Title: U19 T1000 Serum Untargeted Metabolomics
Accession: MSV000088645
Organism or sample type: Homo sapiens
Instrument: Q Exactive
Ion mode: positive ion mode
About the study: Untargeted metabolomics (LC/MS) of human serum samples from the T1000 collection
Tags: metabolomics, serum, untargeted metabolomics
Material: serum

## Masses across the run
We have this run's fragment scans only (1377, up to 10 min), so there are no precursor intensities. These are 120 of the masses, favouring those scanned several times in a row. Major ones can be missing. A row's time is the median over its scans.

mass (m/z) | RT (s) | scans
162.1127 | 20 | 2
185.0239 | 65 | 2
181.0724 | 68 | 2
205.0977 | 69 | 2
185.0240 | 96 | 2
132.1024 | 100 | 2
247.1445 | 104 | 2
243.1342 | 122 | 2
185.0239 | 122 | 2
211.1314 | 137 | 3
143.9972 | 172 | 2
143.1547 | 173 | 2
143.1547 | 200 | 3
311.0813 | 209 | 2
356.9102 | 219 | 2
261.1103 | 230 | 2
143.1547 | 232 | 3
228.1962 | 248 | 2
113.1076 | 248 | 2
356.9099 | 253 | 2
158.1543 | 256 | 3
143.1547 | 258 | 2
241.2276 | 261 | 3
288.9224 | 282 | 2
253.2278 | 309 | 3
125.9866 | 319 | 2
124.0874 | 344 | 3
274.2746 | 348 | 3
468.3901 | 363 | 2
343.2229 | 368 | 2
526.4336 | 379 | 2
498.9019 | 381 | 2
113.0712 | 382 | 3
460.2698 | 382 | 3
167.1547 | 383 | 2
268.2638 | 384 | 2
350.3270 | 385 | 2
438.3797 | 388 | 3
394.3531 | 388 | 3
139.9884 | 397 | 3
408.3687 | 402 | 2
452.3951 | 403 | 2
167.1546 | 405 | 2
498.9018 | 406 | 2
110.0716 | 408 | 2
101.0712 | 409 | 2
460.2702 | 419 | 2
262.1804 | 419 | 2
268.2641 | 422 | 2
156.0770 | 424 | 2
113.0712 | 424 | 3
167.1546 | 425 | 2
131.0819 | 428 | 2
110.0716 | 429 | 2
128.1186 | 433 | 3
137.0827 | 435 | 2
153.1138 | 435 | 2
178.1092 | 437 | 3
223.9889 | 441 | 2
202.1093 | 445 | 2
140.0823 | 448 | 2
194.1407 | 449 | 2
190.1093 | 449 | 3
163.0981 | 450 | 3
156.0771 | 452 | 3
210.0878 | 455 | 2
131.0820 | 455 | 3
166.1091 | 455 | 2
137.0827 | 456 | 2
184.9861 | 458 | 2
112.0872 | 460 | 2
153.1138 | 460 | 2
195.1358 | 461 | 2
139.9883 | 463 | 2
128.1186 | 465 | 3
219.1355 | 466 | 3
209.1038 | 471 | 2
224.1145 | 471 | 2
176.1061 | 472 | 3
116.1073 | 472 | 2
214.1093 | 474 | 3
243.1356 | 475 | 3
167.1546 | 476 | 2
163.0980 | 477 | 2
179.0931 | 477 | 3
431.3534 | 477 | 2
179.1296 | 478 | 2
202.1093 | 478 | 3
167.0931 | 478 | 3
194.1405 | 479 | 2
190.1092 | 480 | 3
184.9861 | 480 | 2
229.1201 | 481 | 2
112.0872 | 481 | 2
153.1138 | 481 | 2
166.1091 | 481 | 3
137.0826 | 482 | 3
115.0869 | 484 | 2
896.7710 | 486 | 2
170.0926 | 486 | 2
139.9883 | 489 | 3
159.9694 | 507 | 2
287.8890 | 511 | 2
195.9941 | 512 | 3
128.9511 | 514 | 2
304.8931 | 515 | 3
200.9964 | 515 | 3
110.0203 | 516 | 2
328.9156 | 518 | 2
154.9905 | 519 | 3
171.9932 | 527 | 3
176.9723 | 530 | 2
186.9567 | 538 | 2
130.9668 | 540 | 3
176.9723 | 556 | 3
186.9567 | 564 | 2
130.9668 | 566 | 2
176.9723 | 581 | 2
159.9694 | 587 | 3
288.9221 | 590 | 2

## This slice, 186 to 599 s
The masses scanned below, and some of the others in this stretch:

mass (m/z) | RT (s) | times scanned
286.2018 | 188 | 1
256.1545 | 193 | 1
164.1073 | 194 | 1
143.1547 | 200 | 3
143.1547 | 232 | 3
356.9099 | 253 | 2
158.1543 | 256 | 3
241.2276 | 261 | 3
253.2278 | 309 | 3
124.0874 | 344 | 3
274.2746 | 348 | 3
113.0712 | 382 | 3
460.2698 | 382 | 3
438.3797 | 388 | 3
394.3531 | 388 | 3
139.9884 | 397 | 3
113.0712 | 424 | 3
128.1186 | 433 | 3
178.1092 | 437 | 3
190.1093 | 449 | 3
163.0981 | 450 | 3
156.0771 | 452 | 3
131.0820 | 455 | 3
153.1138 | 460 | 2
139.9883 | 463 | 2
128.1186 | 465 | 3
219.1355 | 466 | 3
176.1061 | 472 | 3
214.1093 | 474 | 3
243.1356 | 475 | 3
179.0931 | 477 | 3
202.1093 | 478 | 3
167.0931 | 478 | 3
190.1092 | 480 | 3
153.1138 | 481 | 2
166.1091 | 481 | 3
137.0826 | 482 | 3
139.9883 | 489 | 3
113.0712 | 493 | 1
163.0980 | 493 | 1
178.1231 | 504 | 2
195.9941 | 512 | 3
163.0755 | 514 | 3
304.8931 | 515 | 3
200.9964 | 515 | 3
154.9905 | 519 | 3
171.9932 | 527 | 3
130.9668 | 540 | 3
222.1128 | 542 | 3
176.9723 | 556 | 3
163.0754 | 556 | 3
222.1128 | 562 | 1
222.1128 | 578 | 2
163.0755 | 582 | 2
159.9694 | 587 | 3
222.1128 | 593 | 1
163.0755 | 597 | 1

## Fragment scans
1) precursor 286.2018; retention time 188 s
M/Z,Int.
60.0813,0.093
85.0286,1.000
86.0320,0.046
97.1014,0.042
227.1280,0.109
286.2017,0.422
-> Composition C15H28NO4+; not identified further. Class: Fatty Acyls.
Peak assignments: 60.0813 C3H10N+; 85.0286 C4H5O2+; 97.1014 C7H13+; 227.1280 C12H19O4+; 286.2017 C15H28NO4+ precursor

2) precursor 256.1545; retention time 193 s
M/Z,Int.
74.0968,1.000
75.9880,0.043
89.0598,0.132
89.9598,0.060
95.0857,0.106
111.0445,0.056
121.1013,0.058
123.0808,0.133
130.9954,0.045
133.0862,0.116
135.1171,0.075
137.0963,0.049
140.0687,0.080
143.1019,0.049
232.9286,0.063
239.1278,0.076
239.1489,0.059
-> Best ion formula, uncertain: C13H22NO4+.
Peak assignments: 74.0968 C4H12N+; 89.0598 C4H9O2+; 95.0857 C7H11+; 111.0445 C6H7O2+; 121.1013 C9H13+; 123.0808 C8H11O+; 133.0862 C6H13O3+; 135.1171 C10H15+; 137.0963 C9H13O+; 239.1278 C13H19O4+

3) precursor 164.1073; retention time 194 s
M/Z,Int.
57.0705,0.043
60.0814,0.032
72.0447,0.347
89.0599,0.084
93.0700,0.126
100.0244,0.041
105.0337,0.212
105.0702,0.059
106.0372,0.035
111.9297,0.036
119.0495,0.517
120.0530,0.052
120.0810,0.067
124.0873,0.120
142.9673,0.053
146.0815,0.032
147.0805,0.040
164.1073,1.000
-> Composition C10H14NO+; not identified further.
Peak assignments: 57.0705 C4H9+; 60.0814 C3H10N+; 72.0447 C3H6NO+; 93.0700 C7H9+; 105.0337 C7H5O+; 105.0702 C8H9+; 119.0495 C8H7O+; 120.0810 C8H10N+; 147.0805 C10H11O+; 164.1073 C10H14NO+ precursor

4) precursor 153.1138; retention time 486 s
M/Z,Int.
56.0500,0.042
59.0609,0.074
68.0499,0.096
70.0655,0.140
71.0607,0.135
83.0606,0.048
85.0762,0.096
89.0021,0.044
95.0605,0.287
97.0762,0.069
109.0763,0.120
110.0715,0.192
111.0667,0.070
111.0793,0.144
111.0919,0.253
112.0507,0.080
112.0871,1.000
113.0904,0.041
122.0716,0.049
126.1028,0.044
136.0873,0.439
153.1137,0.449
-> Composition C7H13N4+; not identified further.
Peak assignments: 56.0500 C3H6N+; 59.0609 C2H7N2+; 68.0499 C4H6N+; 70.0655 C4H8N+; 71.0607 C3H7N2+; 83.0606 C4H7N2+; 85.0762 C4H9N2+; 95.0605 C5H7N2+; 97.0762 C5H9N2+; 109.0763 C6H9N2+; 110.0715 C5H8N3+; 111.0667 C4H7N4+; 111.0919 C6H11N2+; 112.0871 C5H10N3+; 122.0716 C6H8N3+; 126.1028 C6H12N3+; 136.0873 C7H10N3+; 153.1137 C7H13N4+ precursor

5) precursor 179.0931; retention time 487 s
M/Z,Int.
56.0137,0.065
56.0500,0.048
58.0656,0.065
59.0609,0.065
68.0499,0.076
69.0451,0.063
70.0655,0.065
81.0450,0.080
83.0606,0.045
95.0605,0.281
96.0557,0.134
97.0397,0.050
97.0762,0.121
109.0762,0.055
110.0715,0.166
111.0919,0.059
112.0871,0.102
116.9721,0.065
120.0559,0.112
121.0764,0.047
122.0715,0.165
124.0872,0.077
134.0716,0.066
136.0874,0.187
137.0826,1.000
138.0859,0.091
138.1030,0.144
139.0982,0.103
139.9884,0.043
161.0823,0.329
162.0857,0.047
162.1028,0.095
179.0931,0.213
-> Composition C8H11N4O+; not identified further.
Peak assignments: 56.0137 C2H2NO+; 56.0500 C3H6N+; 58.0656 C3H8N+; 59.0609 C2H7N2+; 68.0499 C4H6N+; 69.0451 C3H5N2+; 70.0655 C4H8N+; 81.0450 C4H5N2+; 83.0606 C4H7N2+; 95.0605 C5H7N2+; 96.0557 C4H6N3+; 97.0397 C4H5N2O+; 97.0762 C5H9N2+; 109.0762 C6H9N2+; 110.0715 C5H8N3+; 111.0919 C6H11N2+; 112.0871 C5H10N3+; 120.0559 C6H6N3+; 121.0764 C7H9N2+; 122.0715 C6H8N3+; 124.0872 C6H10N3+; 134.0716 C7H8N3+; 136.0874 C7H10N3+; 137.0826 C6H9N4+; 161.0823 C8H9N4+; 179.0931 C8H11N4O+ precursor

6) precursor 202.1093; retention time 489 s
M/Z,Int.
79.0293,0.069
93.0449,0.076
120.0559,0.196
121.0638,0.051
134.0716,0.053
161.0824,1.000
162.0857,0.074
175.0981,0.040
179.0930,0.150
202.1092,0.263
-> Composition C10H12N5+; not identified further.
Peak assignments: 79.0293 C4H3N2+; 93.0449 C5H5N2+; 120.0559 C6H6N3+; 134.0716 C7H8N3+; 161.0824 C8H9N4+; 175.0981 C9H11N4+; 202.1092 C10H12N5+ precursor

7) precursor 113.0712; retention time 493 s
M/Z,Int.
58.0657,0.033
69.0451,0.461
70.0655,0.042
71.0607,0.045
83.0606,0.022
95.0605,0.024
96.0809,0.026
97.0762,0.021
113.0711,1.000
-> Composition C5H9N2O+; not identified further.
Peak assignments: 58.0657 C3H8N+; 69.0451 C3H5N2+; 70.0655 C4H8N+; 71.0607 C3H7N2+; 83.0606 C4H7N2+; 95.0605 C5H7N2+; 113.0711 C5H9N2O+ precursor

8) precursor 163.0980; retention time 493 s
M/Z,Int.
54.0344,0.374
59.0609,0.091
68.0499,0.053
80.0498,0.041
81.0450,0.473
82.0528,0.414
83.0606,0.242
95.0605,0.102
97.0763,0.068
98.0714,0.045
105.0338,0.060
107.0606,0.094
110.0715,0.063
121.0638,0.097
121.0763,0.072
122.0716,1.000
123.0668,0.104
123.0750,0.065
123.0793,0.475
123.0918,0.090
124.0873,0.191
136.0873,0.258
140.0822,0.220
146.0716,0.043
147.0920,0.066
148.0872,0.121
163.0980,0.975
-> Composition C8H11N4+; not identified further.
Peak assignments: 54.0344 C3H4N+; 59.0609 C2H7N2+; 68.0499 C4H6N+; 80.0498 C5H6N+; 81.0450 C4H5N2+; 83.0606 C4H7N2+; 95.0605 C5H7N2+; 97.0763 C5H9N2+; 98.0714 C4H8N3+; 107.0606 C6H7N2+; 110.0715 C5H8N3+; 121.0763 C7H9N2+; 122.0716 C6H8N3+; 123.0668 C5H7N4+; 123.0793 C6H9N3+•; 123.0918 C7H11N2+; 124.0873 C6H10N3+; 136.0873 C7H10N3+; 146.0716 C8H8N3+; 163.0980 C8H11N4+ precursor

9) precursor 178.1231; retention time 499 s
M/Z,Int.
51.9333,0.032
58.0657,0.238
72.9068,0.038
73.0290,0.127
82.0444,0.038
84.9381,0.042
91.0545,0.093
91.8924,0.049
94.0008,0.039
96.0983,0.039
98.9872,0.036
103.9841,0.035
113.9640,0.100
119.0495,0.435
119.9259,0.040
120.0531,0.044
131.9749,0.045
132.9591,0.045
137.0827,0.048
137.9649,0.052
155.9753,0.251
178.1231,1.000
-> Ion C11H16NO+, likely [M+H]+ of C11H15NO; structure open.
Peak assignments: 58.0657 C3H8N+; 91.0545 C7H7+; 119.0495 C8H7O+; 178.1231 C11H16NO+ precursor

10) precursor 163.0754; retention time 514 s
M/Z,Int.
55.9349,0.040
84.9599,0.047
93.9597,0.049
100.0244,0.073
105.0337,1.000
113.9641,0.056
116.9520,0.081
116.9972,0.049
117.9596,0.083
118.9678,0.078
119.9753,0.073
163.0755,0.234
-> Ion C10H11O2+, likely [M+H]+ of C10H10O2; structure open.
Peak assignments: 105.0337 C7H5O+; 163.0755 C10H11O2+ precursor
Chance of each structure for C10H10O2 [M+H]+: 0.33 Benzoylacetone, CC(=O)CC(=O)c1ccccc1; 0.08 1-(7-methoxycyclohepta-1,3,4,6-tetraen-1-yl)ethanone, COC1=CC=C=CC=C1C(C)=O; 0.06 3-methyl-2,4-benzodioxepine, CC1OC=c2ccccc2=CO1; 0.06 Allyl benzoate, C=CCOC(=O)c1ccccc1; 0.47 something else

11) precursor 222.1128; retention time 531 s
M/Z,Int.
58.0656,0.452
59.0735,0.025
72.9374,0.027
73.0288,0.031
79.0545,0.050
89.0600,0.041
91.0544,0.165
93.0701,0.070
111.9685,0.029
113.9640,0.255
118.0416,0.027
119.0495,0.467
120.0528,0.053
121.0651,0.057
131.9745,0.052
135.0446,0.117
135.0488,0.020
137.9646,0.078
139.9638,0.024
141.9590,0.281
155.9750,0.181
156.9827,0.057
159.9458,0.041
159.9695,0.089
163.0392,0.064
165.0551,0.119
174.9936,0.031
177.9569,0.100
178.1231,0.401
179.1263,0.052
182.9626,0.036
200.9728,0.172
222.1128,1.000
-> Composition C12H16NO3+; not identified further.
Peak assignments: 58.0656 C3H8N+; 73.0288 C3H5O2+; 79.0545 C6H7+; 91.0544 C7H7+; 93.0701 C7H9+; 119.0495 C8H7O+; 121.0651 C8H9O+; 135.0446 C8H7O2+; 163.0392 C9H7O3+; 165.0551 C9H9O3+; 178.1231 C11H16NO+; 222.1128 C12H16NO3+ precursor

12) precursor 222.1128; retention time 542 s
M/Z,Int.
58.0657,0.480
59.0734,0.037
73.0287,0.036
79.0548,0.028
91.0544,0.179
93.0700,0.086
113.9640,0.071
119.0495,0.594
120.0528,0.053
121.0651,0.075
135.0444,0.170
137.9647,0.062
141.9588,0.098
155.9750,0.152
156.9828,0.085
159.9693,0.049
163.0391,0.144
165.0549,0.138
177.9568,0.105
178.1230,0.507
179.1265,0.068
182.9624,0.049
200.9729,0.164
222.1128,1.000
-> Composition C12H16NO3+; not identified further.
Peak assignments: 58.0657 C3H8N+; 73.0287 C3H5O2+; 79.0548 C6H7+; 91.0544 C7H7+; 93.0700 C7H9+; 119.0495 C8H7O+; 121.0651 C8H9O+; 135.0444 C8H7O2+; 163.0391 C9H7O3+; 165.0549 C9H9O3+; 178.1230 C11H16NO+; 222.1128 C12H16NO3+ precursor

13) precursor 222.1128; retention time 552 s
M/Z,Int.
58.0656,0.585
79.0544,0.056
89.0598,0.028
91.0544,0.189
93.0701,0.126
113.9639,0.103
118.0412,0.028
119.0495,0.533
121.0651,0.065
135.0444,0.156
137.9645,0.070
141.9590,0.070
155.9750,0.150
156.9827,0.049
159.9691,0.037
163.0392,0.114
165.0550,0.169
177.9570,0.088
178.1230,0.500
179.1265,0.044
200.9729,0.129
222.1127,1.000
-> Composition C12H16NO3+; not identified further.
Peak assignments: 58.0656 C3H8N+; 79.0544 C6H7+; 91.0544 C7H7+; 93.0701 C7H9+; 119.0495 C8H7O+; 121.0651 C8H9O+; 135.0444 C8H7O2+; 163.0392 C9H7O3+; 165.0550 C9H9O3+; 178.1230 C11H16NO+; 222.1127 C12H16NO3+ precursor

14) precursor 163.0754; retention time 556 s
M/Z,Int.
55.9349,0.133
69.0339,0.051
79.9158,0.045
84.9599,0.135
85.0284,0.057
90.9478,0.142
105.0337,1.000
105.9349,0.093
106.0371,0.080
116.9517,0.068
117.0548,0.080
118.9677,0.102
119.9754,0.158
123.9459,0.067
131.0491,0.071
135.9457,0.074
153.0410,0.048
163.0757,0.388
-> Ion C10H11O2+, likely [M+H]+ of C10H10O2; structure open.
Peak assignments: 69.0339 C4H5O+; 85.0284 C4H5O2+; 105.0337 C7H5O+; 131.0491 C9H7O+; 163.0757 C10H11O2+ precursor
Chance of each structure for C10H10O2 [M+H]+: 0.28 Benzoylacetone, CC(=O)CC(=O)c1ccccc1; 0.11 Allyl benzoate, C=CCOC(=O)c1ccccc1; 0.04 1-(7-methoxycyclohepta-1,3,4,6-tetraen-1-yl)ethanone, COC1=CC=C=CC=C1C(C)=O; 0.57 something else

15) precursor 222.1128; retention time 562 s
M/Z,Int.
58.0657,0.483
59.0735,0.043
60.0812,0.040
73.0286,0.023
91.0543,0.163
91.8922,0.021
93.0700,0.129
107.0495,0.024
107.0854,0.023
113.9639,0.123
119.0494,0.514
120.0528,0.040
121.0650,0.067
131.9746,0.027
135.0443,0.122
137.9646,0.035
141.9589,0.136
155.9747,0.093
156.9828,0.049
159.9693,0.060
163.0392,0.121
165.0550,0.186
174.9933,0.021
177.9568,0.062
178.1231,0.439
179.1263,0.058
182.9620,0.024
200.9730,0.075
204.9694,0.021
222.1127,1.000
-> Composition C12H16NO3+; not identified further.
Peak assignments: 58.0657 C3H8N+; 60.0812 C3H10N+; 73.0286 C3H5O2+; 91.0543 C7H7+; 93.0700 C7H9+; 107.0495 C7H7O+; 107.0854 C8H11+; 119.0494 C8H7O+; 121.0650 C8H9O+; 135.0443 C8H7O2+; 163.0392 C9H7O3+; 165.0550 C9H9O3+; 178.1231 C11H16NO+; 222.1127 C12H16NO3+ precursor

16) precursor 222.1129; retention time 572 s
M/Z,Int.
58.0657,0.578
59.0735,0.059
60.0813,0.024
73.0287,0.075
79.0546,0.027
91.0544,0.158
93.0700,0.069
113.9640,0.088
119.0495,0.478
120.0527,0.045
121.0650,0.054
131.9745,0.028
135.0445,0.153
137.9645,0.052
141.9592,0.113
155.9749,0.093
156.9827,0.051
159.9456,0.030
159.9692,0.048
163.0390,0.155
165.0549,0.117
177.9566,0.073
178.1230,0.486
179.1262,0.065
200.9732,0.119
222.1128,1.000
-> Composition C12H16NO3+; not identified further.
Peak assignments: 58.0657 C3H8N+; 60.0813 C3H10N+; 73.0287 C3H5O2+; 79.0546 C6H7+; 91.0544 C7H7+; 93.0700 C7H9+; 119.0495 C8H7O+; 121.0650 C8H9O+; 135.0445 C8H7O2+; 163.0390 C9H7O3+; 165.0549 C9H9O3+; 178.1230 C11H16NO+; 222.1128 C12H16NO3+ precursor

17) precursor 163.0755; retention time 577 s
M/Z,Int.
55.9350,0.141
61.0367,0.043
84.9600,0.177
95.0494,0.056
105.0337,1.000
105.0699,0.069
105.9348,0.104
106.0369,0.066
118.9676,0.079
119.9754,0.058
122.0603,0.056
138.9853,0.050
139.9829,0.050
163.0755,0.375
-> Composition C10H11O2+; not identified further. Possibly formed in the source.
Peak assignments: 95.0494 C6H7O+; 105.0337 C7H5O+; 105.0699 C8H9+; 163.0755 C10H11O2+ precursor

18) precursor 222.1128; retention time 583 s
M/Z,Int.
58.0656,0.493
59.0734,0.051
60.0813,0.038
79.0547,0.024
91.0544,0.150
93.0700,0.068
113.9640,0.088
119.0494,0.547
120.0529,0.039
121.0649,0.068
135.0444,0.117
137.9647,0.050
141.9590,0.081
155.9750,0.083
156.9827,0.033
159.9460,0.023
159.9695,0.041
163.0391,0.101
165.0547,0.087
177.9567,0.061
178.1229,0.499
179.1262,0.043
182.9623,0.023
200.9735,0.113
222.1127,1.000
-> Composition C12H16NO3+; not identified further.
Peak assignments: 58.0656 C3H8N+; 60.0813 C3H10N+; 79.0547 C6H7+; 91.0544 C7H7+; 93.0700 C7H9+; 119.0494 C8H7O+; 121.0649 C8H9O+; 135.0444 C8H7O2+; 163.0391 C9H7O3+; 165.0547 C9H9O3+; 178.1229 C11H16NO+; 222.1127 C12H16NO3+ precursor

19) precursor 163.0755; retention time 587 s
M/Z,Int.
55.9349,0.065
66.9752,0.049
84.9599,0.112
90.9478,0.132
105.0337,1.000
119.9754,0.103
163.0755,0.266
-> Composition C10H11O2+; not identified further. Possibly formed in the source.
Peak assignments: 105.0337 C7H5O+; 163.0755 C10H11O2+ precursor

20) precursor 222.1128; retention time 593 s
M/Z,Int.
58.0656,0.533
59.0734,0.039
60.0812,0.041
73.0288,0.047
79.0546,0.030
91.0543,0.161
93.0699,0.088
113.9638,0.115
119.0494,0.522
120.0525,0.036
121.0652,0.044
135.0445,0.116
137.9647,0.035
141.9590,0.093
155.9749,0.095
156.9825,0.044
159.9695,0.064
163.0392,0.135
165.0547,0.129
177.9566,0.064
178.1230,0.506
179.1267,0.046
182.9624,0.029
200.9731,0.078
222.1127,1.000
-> Composition C12H16NO3+; not identified further.
Peak assignments: 58.0656 C3H8N+; 60.0812 C3H10N+; 73.0288 C3H5O2+; 79.0546 C6H7+; 91.0543 C7H7+; 93.0699 C7H9+; 119.0494 C8H7O+; 121.0652 C8H9O+; 135.0445 C8H7O2+; 163.0392 C9H7O3+; 165.0547 C9H9O3+; 178.1230 C11H16NO+; 222.1127 C12H16NO3+ precursor

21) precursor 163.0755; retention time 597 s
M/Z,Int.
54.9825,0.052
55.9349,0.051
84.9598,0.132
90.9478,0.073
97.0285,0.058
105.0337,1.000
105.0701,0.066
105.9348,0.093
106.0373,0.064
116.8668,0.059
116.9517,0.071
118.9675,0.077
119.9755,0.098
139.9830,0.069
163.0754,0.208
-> Ion C10H11O2+, likely [M+H]+ of C10H10O2; structure open.
Peak assignments: 97.0285 C5H5O2+; 105.0337 C7H5O+; 105.0701 C8H9+; 163.0754 C10H11O2+ precursor
Chance of each structure for C10H10O2 [M+H]+: 0.36 Benzoylacetone, CC(=O)CC(=O)c1ccccc1; 0.18 1-hexa-1,3,5-triynoxybutan-2-ol, C#CC#CC#COCC(O)CC; 0.10 1-(7-methoxycyclohepta-1,3,4,6-tetraen-1-yl)ethanone, COC1=CC=C=CC=C1C(C)=O; 0.36 something else

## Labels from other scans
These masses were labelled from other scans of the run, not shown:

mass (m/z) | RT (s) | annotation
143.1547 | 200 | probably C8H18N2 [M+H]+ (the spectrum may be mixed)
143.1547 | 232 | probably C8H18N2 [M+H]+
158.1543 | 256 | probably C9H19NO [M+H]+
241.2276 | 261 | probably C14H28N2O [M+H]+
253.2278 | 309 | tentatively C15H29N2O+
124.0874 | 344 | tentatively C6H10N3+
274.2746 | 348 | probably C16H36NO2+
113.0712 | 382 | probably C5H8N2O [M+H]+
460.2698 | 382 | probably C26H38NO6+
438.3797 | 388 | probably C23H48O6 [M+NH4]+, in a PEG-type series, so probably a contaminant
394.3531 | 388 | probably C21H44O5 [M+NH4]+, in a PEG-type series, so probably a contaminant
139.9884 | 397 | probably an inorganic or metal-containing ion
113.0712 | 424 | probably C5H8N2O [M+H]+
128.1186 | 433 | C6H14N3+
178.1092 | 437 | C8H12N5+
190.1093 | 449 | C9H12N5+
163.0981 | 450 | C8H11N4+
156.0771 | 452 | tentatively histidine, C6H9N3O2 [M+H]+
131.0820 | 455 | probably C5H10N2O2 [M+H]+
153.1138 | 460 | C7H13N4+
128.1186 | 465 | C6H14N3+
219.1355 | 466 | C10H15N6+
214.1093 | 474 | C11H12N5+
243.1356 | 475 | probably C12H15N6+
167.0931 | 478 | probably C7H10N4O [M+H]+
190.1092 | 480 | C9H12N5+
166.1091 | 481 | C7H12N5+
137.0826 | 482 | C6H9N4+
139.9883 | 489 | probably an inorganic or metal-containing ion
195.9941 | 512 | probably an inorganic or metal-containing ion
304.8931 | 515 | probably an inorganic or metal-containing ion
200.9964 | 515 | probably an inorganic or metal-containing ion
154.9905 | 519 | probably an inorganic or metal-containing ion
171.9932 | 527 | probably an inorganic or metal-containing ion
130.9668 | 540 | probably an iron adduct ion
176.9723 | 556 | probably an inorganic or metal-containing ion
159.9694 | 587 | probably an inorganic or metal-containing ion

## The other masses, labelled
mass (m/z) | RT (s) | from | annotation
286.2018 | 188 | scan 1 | C15H28NO4+
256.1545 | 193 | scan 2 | tentatively C13H22NO4+
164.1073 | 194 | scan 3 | C10H14NO+
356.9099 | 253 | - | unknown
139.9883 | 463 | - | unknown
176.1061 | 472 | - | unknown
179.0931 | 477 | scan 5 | C8H11N4O+
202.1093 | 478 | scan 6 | C10H12N5+
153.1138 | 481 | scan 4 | C7H13N4+
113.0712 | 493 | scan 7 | C5H9N2O+
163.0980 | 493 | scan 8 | C8H11N4+
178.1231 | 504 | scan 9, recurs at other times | probably C11H15NO [M+H]+ (perhaps background, or a peak's tail)
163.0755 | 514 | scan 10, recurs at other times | probably C10H10O2 [M+H]+ (perhaps background, or a peak's tail)
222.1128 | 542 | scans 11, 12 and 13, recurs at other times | C12H16NO3+ (perhaps background, or a peak's tail)
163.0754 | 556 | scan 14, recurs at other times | probably C10H10O2 [M+H]+ (perhaps background, or a peak's tail)
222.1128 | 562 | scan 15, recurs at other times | C12H16NO3+ (perhaps background, or a peak's tail)
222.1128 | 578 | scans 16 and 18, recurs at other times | C12H16NO3+ (perhaps background, or a peak's tail)
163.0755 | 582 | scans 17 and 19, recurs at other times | C10H11O2+ (perhaps background, or a peak's tail)
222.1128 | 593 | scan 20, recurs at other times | C12H16NO3+ (perhaps background, or a peak's tail)
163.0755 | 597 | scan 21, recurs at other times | probably C10H10O2 [M+H]+ (perhaps background, or a peak's tail)